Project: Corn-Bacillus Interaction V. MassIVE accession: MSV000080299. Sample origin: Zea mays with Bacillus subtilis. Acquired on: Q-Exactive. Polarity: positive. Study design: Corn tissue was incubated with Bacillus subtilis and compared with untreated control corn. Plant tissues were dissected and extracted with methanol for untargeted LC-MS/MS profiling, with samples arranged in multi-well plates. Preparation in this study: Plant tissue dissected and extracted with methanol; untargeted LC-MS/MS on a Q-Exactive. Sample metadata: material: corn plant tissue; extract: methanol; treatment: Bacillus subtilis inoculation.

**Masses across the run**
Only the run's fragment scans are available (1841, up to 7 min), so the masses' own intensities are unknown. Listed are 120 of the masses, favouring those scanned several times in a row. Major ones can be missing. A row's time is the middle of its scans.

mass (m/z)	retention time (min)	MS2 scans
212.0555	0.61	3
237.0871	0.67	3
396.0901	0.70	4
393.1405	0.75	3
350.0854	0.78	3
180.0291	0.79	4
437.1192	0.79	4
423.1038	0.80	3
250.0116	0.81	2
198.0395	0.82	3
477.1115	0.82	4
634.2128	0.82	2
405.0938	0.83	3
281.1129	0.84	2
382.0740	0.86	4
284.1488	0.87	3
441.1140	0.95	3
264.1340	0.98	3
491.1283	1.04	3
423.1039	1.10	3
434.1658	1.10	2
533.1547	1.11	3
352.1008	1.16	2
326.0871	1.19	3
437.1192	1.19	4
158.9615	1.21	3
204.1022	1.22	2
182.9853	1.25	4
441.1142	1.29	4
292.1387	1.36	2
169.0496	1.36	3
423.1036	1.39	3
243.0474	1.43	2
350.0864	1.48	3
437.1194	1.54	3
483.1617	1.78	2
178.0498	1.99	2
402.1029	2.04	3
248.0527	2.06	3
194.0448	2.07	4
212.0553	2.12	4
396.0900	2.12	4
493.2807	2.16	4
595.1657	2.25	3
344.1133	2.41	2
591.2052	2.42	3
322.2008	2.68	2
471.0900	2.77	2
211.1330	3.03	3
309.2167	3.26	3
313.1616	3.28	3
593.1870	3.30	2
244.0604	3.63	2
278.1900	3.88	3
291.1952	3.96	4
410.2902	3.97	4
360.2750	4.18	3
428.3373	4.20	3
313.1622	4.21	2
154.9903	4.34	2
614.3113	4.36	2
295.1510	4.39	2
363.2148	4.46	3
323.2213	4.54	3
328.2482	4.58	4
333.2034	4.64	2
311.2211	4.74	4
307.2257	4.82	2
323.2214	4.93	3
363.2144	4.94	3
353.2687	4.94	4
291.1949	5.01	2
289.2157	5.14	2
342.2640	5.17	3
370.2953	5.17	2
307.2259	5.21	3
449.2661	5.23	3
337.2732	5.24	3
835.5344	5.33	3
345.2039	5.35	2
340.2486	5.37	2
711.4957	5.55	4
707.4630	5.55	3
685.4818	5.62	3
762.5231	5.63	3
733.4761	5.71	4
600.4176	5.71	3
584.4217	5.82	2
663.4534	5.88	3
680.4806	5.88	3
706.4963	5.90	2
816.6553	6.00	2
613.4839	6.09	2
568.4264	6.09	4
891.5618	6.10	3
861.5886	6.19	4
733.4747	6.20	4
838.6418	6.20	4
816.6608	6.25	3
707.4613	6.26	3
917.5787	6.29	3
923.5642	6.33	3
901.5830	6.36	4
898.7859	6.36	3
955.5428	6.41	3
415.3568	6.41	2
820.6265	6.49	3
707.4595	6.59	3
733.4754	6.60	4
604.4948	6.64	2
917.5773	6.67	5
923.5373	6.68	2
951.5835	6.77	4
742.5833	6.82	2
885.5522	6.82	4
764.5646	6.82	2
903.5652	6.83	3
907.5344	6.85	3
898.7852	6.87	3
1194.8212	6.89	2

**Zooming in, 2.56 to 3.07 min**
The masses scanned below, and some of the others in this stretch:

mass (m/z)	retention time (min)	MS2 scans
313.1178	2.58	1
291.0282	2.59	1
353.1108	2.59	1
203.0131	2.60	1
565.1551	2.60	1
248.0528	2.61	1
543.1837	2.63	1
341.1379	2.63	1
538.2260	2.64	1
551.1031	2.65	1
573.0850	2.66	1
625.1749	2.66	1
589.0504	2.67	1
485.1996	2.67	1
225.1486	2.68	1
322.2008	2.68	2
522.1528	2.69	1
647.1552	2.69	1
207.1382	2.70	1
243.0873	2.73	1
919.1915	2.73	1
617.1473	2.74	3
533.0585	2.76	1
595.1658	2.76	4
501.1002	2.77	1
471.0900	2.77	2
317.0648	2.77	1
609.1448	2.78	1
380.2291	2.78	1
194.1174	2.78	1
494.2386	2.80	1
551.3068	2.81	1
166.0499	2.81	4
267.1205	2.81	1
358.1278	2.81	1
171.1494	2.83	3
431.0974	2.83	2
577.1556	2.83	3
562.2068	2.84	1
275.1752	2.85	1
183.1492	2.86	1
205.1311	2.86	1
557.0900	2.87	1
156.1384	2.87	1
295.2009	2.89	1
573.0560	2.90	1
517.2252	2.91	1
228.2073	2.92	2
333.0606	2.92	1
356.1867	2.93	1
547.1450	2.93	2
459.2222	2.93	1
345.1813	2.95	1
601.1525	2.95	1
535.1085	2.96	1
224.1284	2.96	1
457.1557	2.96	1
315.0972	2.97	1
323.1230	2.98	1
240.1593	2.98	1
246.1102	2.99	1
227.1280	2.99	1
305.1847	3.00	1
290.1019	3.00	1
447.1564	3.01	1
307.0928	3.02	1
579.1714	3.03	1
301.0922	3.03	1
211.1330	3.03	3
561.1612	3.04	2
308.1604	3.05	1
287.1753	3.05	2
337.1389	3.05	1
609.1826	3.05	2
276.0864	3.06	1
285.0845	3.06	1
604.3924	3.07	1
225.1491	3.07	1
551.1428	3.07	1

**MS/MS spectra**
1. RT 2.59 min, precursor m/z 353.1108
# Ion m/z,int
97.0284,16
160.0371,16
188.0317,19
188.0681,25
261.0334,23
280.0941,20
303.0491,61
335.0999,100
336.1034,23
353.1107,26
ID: Neutral losses: H2O to 335.0999. Tentative formulas, best first: C17H16F3N2O3+ 0.75; C17H18N2NaO5+ 0.20. If right, neutral C17H15F3N2O3, [M+H]+. Assuming C17H16F3N2O3+: fragment formulas: 335.0999 C17H14F3N2O2+, 280.0941 C15H13F3NO+, 188.0681 C9H9F3N+, 188.0317 C8H5F3NO+, 160.0371 C7H5F3N+, 97.0284 C5H5O2+. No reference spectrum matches.

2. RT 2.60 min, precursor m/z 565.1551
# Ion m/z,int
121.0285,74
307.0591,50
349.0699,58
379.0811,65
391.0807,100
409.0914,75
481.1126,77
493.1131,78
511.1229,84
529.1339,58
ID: The ion is C26H29O14+. Estimated probability 1.00.
Peak formulas, by exact mass: 529.1339 C26H25O12+ loss of 2 H2O; 511.1229 C26H23O11+ loss of 3 H2O; 493.1131 C26H21O10+; 481.1126 C25H21O10+; 307.0591 C18H11O5+; 121.0285 C7H5O2+

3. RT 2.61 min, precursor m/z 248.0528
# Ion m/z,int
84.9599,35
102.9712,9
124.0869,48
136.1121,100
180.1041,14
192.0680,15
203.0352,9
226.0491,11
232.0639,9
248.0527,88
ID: The ion is C10H11NNaO5+. This ion alone may not settle the call. Much of the strong signal is not assigned to this ion.

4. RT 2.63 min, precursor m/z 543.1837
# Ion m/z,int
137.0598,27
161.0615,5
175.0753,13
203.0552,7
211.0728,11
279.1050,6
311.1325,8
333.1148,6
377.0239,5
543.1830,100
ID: Tentatively COc1cc(C2Oc3c(OC)cc(C=CCOC4OC(CO)C(O)C(O)C4O)cc3C2CO)ccc1O or a related isomer (C26H32O11, [M+Na]+). Estimated probability 0.52.
Possible structures for C26H32O11 [M+Na]+ (probability): COc1cc(C2Oc3c(OC)cc(C=CCOC4OC(CO)C(O)C(O)C4O)cc3C2CO)ccc1O (35%); Dehydrodiconiferyl alcohol 4-O-beta-D-glucopyranoside, COc1cc(C2Oc3c(OC)cc(C=CCO)cc3C2CO)ccc1OC1OC(CO)C(O)C(O)C1O (8%); not listed (57%)
Peak formulas, by exact mass: 543.1830 precursor; 333.1148 C12H22NaO9+; 311.1325 C12H23O9+; 279.1050 C9H20NaO8+; 211.0728 C12H12NaO2+; 203.0552 C8H11O6+; 175.0753 C11H11O2+; 137.0598 C8H9O2+

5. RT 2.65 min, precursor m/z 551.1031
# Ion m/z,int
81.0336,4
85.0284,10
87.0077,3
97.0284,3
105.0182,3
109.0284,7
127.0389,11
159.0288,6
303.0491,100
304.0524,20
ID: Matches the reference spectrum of Quercetin 3-O-malonylglucoside. Formula C24H22O15, ion [M+H]+, structure O=C(O)CC(=O)OCC1OC(Oc2c(-c3ccc(O)c(O)c3)oc3cc(O)cc(O)c3c2=O)C(O)C(O)C1O. Regioisomers cannot be ruled out by MS2.
Peak formulas, by exact mass: 303.0491 C15H11O7+; 159.0288 C6H7O5+; 127.0389 C6H7O3+; 109.0284 C6H5O2+; 105.0182 C3H5O4+; 97.0284 C5H5O2+; 87.0077 C3H3O3+; 85.0284 C4H5O2+; 81.0336 C5H5O+

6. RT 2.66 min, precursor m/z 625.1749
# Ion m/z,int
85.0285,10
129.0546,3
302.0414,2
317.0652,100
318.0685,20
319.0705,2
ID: Neutral formula C28H32O16 ([M+H]+); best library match isorhamnetin-3-O-rutinoside, SMILES COc1cc(-c2oc3cc(O)cc(O)c3c(=O)c2OC2OC(COC3OC(C)C(O)C(O)C3O)C(O)C(O)C2O)ccc1O. The spectrum does not separate it from Isorhamnetin 3-O-neohesperidoside (COc1cc(-c2oc3cc(O)cc(O)c3c(=O)c2OC2OC(CO)C(O)C(O)C2OC2OC(C)C(O)C(O)C2O)ccc1O).
Peak formulas, by exact mass: 317.0652 C16H13O7+; 129.0546 C6H9O3+; 85.0285 C4H5O2+

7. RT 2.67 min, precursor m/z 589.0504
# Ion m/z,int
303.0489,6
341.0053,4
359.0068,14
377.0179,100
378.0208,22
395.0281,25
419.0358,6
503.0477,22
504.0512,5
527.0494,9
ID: Tentative formulas, best first: C22H23O15P2+ 0.20. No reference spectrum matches.

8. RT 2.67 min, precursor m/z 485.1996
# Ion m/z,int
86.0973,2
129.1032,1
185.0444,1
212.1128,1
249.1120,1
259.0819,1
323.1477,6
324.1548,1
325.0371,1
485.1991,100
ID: Neutral losses: C6H10O5 to 323.1477. Formula: undetermined. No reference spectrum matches.

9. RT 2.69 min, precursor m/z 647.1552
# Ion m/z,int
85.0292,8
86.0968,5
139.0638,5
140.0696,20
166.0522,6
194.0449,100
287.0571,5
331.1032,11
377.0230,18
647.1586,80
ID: Appears at about the same time as scan 6, and the two masses fit one molecule, C28H32O16, as [M+H]+ there and [M+Na]+ here. The ion is then C28H32NaO16+.

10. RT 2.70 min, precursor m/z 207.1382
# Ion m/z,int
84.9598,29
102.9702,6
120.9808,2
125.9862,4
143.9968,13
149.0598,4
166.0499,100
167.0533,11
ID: The ion is C13H19O2+. This scan alone may not settle the call. Much of the strong signal is not assigned to this ion.

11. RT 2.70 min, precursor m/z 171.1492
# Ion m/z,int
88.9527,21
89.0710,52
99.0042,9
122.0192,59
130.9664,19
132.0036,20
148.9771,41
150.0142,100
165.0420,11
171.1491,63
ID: Tentative composition C9H19N2O+. May be an in-source fragment. Much of the strong signal is not assigned to this ion.

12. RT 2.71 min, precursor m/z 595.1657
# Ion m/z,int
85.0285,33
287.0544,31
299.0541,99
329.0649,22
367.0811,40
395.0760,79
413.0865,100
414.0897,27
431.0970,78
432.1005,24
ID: The ion is C27H31O15+. Estimated probability 1.00.
Peak formulas, by exact mass: 431.0970 C21H19O10+; 413.0865 C21H17O9+; 367.0811 C20H15O7+; 329.0649 C17H13O7+; 299.0541 C16H11O6+; 287.0544 C15H11O6+; 85.0285 C4H5O2+

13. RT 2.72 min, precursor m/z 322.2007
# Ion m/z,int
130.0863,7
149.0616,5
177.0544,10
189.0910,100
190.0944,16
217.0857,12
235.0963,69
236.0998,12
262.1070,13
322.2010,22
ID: Tentative composition C18H28NO4+. Estimated probability 0.58.
Peak formulas, by exact mass: 322.2010 precursor; 235.0963 C13H15O4+ loss of C5H13N; 189.0910 C12H13O2+; 177.0544 C10H9O3+; 130.0863 C6H12NO2+

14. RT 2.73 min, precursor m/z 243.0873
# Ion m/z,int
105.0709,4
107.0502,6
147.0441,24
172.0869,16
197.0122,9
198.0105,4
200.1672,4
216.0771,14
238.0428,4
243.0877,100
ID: Tentatively lumichrome, Cc1cc2nc3[nH]c(=O)[nH]c(=O)c3nc2cc1C or a related isomer (C12H10N4O2, [M+H]+). Estimated probability 0.67.
Possible structures for C12H10N4O2 [M+H]+ (probability): lumichrome, Cc1cc2nc3[nH]c(=O)[nH]c(=O)c3nc2cc1C (25%); not listed (75%)
Peak formulas, by exact mass: 243.0877 precursor; 216.0771 C11H10N3O2+ loss of HCN; 172.0869 C10H10N3+ loss of C2HNO2; 147.0441 C9H7O2+ loss of C3H4N4; 105.0709 C8H9+

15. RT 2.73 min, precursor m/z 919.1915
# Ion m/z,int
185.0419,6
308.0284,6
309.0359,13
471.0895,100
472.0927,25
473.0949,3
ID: The ion is C42H40NaO22+. Estimated probability 0.98. Class: Flavonoids.
Peak formulas, by exact mass: 471.0895 C21H20NaO11+; 309.0359 C15H10NaO6+; 185.0419 C6H10NaO5+

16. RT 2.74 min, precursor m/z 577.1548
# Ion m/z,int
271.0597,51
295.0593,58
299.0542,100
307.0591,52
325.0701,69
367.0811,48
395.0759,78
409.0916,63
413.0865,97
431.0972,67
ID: Likely formula C27H28O14 ([M+H]+, ion C27H29O14+). Estimated probability 0.81.
Peak formulas, by exact mass: 431.0972 C21H19O10+; 413.0865 C21H17O9+; 409.0916 C22H17O8+; 395.0759 C21H15O8+; 367.0811 C20H15O7+; 325.0701 C18H13O6+; 307.0591 C18H11O5+; 299.0542 C16H11O6+; 295.0593 C17H11O5+; 271.0597 C15H11O5+

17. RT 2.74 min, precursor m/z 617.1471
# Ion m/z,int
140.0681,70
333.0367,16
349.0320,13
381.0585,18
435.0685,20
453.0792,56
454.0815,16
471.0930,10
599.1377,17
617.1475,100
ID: The ion is C27H30NaO15+. Estimated probability 0.96.
Peak formulas, by exact mass: 617.1475 precursor; 599.1377 C27H28NaO14+ loss of H2O; 471.0930 C23H19O11+; 453.0792 C21H18NaO10+; 435.0685 C21H16NaO9+; 381.0585 C18H14NaO8+; 349.0320 C17H10NaO7+; 333.0367 C17H10NaO6+

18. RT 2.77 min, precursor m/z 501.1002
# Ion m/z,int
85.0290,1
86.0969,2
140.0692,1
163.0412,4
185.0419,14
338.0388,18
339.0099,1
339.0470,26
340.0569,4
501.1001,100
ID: Likely formula C22H22O12 ([M+Na]+, ion C22H22NaO12+). Estimated probability 0.93.
Possible structures for C22H22O12 [M+Na]+ (probability): Rhamnetin 3-galactoside, COc1cc(O)c2c(=O)c(OC3OC(CO)C(O)C(O)C3O)c(-c3ccc(O)c(O)c3)oc2c1 (22%); Isorhamnetin-3-O-glucoside, COc1cc(-c2oc3cc(O)cc(O)c3c(=O)c2OC2OC(CO)C(O)C(O)C2O)ccc1O (20%); not listed (58%)
Peak formulas, by exact mass: 501.1001 precursor; 339.0470 C16H12NaO7+; 339.0099 C15H8NaO8+; 338.0388 C16H11NaO7+•; 185.0419 C6H10NaO5+; 85.0290 C4H5O2+

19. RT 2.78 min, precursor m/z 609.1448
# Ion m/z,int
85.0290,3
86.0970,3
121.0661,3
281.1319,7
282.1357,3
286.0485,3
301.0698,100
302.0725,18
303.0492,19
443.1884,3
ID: Likely formula C27H28O16 ([M+H]+, ion C27H29O16+). Estimated probability 0.89.
Peak formulas, by exact mass: 303.0492 C15H11O7+; 301.0698 C16H13O6+; 281.1319 C22H17+

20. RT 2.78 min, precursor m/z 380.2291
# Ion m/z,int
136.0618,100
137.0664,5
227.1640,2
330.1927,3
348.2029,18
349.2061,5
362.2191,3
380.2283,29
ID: Neutral losses: CH4O to 348.2029. Tentative formulas, best first: C18H30N5O4+ 0.82. If right, neutral C18H29N5O4, [M+H]+. Assuming C18H30N5O4+: peaks explained: 348.2029 C17H26N5O3+, 136.0618 C5H6N5+. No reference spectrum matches.

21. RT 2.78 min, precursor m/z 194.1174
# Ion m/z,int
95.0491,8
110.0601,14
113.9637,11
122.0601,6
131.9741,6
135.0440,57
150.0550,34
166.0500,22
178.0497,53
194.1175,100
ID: Likely formula C11H15NO2 ([M+H]+, ion C11H16NO2+). Estimated probability 0.71.
Peak formulas, by exact mass: 194.1175 precursor; 150.0550 C8H8NO2+ loss of C3H8; 135.0440 C8H7O2+ loss of C3H9N; 122.0601 C7H8NO+ loss of C4H8O; 110.0601 C6H8NO+ loss of C5H8O; 95.0491 C6H7O+ loss of C5H9NO

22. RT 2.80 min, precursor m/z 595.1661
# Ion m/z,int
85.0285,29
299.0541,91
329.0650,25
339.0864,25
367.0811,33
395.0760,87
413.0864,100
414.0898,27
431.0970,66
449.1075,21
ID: The ion is C27H31O15+. Estimated probability 1.00.
Peak formulas, by exact mass: 449.1075 C21H21O11+; 431.0970 C21H19O10+; 413.0864 C21H17O9+; 367.0811 C20H15O7+; 339.0864 C19H15O6+; 329.0650 C17H13O7+; 299.0541 C16H11O6+; 85.0285 C4H5O2+

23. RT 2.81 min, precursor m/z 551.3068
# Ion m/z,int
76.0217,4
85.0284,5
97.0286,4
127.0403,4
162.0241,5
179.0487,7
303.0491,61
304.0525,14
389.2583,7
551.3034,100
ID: Tentative composition C24H48NaO12+. This ion alone may not settle the call.

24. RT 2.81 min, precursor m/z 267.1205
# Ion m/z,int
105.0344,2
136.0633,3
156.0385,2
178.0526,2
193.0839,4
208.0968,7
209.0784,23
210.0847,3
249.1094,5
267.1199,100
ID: Likely formula C12H20O5 ([M+Na]+, ion C12H20NaO5+). This scan alone may not settle the call. Estimated probability 0.86.
Peak formulas, by exact mass: 267.1199 precursor; 249.1094 C12H18NaO4+ loss of H2O; 209.0784 C9H14NaO4+ loss of C3H6O; 193.0839 C9H14NaO3+ loss of C3H6O2; 105.0344 C7H5O+

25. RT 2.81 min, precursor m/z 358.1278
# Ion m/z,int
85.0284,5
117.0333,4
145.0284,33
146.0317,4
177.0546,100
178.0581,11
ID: Tentative composition C19H20NO6+. Estimated probability 0.83.
Peak formulas, by exact mass: 177.0546 C10H9O3+; 145.0284 C9H5O2+; 85.0284 C4H5O2+

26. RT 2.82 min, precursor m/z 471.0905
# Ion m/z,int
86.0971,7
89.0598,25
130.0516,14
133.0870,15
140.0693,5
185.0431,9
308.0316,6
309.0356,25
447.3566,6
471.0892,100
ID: Small ions: 89.0598 C4H9O2+, 86.0971 C5H12N+. Often a marker: 89.0598 (polyethylene glycol unit), 86.0971 (leucine or isoleucine immonium); isomers are possible. Formula: undetermined. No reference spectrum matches.

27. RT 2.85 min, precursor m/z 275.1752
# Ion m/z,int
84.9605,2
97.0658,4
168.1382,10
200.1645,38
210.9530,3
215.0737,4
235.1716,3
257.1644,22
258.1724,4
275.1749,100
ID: The ion is C16H23N2O2+.

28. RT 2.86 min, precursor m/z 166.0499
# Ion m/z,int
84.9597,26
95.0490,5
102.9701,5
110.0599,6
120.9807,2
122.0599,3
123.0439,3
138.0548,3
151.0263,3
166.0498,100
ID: Likely calcium adduct ion: CaC2H12N3O3+. Estimated probability 0.59.

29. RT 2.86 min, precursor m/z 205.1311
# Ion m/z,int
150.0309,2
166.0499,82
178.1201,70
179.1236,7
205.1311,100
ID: Tentative composition C10H18N2NaO+.

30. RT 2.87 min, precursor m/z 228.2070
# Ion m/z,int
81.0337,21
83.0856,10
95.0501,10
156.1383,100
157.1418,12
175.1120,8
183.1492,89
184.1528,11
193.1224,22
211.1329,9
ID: Tentative composition C12H26N3O+. This scan alone may not settle the call. Estimated probability 0.84.
Peak formulas, by exact mass: 183.1492 C10H19N2O+ loss of C2H7N; 156.1383 C9H18NO+ loss of C3H8N2; 83.0856 C6H11+; 81.0337 C5H5O+

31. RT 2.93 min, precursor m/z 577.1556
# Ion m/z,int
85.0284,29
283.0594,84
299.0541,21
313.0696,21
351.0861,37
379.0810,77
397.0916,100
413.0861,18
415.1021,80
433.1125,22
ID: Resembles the [M+H]+ spectrum of Cassiaoccidentalin A (CC1OC(c2c(O)cc3oc(-c4ccc(O)cc4)cc(=O)c3c2O)C(OC2OC(C)C(O)C(O)C2O)C(=O)C1O, m/z 561.1603); the precursor differs by +O. (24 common, 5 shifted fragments) Formula C27H28O14, [M+H]+. Treat the relationship as a lead only.
Peak formulas, by exact mass: 415.1021 C21H19O9+; 413.0861 C21H17O9+; 397.0916 C21H17O8+; 379.0810 C21H15O7+; 351.0861 C20H15O6+; 313.0696 C17H13O6+; 299.0541 C16H11O6+; 283.0594 C16H11O5+; 85.0284 C4H5O2+

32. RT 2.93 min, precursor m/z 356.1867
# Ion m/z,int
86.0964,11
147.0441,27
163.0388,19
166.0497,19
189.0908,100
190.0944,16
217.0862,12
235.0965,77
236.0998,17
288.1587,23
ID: Small ions: 86.0964 C5H12N+. Tentative formulas, best first: C21H26NO4+ 0.22. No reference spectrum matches.

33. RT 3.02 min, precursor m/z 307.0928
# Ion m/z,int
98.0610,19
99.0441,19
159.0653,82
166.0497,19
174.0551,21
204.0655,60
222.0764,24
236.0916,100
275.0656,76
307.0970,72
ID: Neutral losses: CH4O to 275.0656. Tentative formulas, best first: C14H15N2O6+ 0.51. If right, neutral C14H14N2O6, [M+H]+. Assuming C14H15N2O6+: assigned ions: 275.0656 C13H11N2O5+, 236.0916 C12H14NO4+, 222.0764 C11H12NO4+, 204.0655 C11H10NO3+, 174.0551 C10H8NO2+, 166.0497 C8H8NO3+, 159.0653 C7H11O4+, 99.0441 C5H7O2+. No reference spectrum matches.

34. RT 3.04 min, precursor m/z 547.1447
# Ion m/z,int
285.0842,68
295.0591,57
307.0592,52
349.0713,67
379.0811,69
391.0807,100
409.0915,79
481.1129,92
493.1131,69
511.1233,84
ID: The ion is C26H27O13+. Estimated probability 1.00. Class: Flavonoids.
Peak formulas, by exact mass: 511.1233 C26H23O11+ loss of 2 H2O; 493.1131 C26H21O10+ loss of 3 H2O; 481.1129 C25H21O10+; 409.0915 C22H17O8+; 379.0811 C21H15O7+; 349.0713 C20H13O6+; 307.0592 C18H11O5+; 295.0591 C17H11O5+

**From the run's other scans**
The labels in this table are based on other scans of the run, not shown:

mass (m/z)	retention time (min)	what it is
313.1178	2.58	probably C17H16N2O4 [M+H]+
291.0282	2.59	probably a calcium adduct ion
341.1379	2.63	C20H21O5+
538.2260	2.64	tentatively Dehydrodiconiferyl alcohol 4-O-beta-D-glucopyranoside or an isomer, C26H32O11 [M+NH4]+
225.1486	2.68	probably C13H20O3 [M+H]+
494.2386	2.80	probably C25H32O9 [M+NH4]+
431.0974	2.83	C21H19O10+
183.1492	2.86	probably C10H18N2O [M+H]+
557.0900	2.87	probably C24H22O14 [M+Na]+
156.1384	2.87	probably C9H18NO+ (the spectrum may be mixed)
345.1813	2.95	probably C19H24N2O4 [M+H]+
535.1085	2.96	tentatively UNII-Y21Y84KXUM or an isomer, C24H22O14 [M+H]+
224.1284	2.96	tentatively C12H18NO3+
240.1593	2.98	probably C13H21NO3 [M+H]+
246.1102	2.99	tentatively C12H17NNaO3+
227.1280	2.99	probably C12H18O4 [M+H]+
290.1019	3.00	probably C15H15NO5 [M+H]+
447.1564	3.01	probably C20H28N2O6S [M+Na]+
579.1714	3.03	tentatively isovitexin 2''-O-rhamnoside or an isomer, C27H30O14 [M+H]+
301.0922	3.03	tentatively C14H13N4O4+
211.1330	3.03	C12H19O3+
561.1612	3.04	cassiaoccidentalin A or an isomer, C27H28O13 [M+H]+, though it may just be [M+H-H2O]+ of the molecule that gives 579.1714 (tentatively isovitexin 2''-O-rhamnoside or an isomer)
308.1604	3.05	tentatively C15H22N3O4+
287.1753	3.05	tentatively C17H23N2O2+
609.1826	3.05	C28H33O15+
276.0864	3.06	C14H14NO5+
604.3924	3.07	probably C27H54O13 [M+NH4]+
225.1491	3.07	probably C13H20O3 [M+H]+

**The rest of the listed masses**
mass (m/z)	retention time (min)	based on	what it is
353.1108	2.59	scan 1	not assigned
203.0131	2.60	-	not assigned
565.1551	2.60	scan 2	C26H29O14+
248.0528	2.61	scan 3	probably C10H11NNaO5+ (the spectrum may be mixed)
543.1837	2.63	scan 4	tentatively COc1cc(C2Oc3c(OC)cc(C=CCOC4OC(CO)C(O)C(O)C4O)cc3C2CO)ccc1O or an isomer, C26H32O11 [M+Na]+
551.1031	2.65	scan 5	putatively Quercetin 3-O-malonylglucoside or an isomer, C24H22O15 [M+H]+
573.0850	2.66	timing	probably [M+Na]+ of the molecule that gives 551.1031 (putatively Quercetin 3-O-malonylglucoside or an isomer)
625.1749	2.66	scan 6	putatively isorhamnetin-3-O-rutinoside or an isomer, C28H32O16 [M+H]+
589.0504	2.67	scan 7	not assigned
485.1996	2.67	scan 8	not assigned
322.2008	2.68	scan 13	tentatively C18H28NO4+
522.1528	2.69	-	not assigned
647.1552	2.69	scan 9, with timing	probably [M+Na]+ of the molecule that gives 625.1749 (putatively isorhamnetin-3-O-rutinoside or an isomer)
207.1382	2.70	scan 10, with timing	probably [M+H-H2O]+ of the molecule that gives 225.1486 (C13H20O3)
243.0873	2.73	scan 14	tentatively lumichrome or an isomer, C12H10N4O2 [M+H]+
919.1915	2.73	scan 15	C42H40NaO22+
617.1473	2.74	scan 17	C27H30NaO15+
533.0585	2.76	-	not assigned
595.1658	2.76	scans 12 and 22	C27H31O15+
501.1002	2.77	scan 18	probably C22H22O12 [M+Na]+
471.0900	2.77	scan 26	not assigned
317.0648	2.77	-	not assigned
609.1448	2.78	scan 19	probably C27H28O16 [M+H]+
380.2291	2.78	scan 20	not assigned
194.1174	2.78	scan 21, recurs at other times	probably C11H15NO2 [M+H]+ (perhaps background, or a peak's tail)
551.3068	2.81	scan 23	tentatively C24H48NaO12+
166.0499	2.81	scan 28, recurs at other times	probably a calcium adduct ion (perhaps background, or a peak's tail)
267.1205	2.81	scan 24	probably C12H20O5 [M+Na]+
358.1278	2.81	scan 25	tentatively C19H20NO6+
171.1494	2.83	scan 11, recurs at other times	tentatively C9H19N2O+ (the spectrum may be mixed) (perhaps background, or a peak's tail)
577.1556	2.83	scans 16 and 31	probably C27H28O14 [M+H]+
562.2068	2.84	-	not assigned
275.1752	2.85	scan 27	probably C16H23N2O2+
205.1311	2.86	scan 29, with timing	probably [M+Na]+ of the molecule that gives 183.1492 (C10H18N2O)
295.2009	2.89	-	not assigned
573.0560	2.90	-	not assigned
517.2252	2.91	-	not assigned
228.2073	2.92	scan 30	tentatively C12H26N3O+
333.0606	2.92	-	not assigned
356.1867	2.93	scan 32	not assigned
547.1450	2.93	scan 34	C26H27O13+
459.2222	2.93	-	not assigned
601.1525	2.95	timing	probably [M+Na]+ of the molecule that gives 579.1714 (tentatively isovitexin 2''-O-rhamnoside or an isomer)
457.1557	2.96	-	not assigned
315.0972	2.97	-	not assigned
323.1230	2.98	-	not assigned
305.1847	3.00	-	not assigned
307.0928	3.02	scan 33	not assigned
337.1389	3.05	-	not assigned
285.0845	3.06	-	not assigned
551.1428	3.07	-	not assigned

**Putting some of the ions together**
- At 2.65 min, 2 masses probably come from one molecule, putatively Quercetin 3-O-malonylglucoside or an isomer (C24H22O15): 551.1031 [M+H]+ and 573.0850 [M+Na]+.
- At 2.66 min, 2 masses probably come from one molecule, putatively isorhamnetin-3-O-rutinoside or an isomer (C28H32O16): 625.1749 [M+H]+ and 647.1552 [M+Na]+.
- At 2.68 min, 2 masses probably come from one molecule, C13H20O3: 225.1486 [M+H]+ and 207.1382 [M+H-H2O]+.
- At 2.86 min, 2 masses probably come from one molecule, C10H18N2O: 183.1492 [M+H]+ and 205.1311 [M+Na]+.
- At 3.03 min, 2 masses probably come from one molecule, tentatively isovitexin 2''-O-rhamnoside or an isomer (C27H30O14): 579.1714 [M+H]+ and 601.1525 [M+Na]+.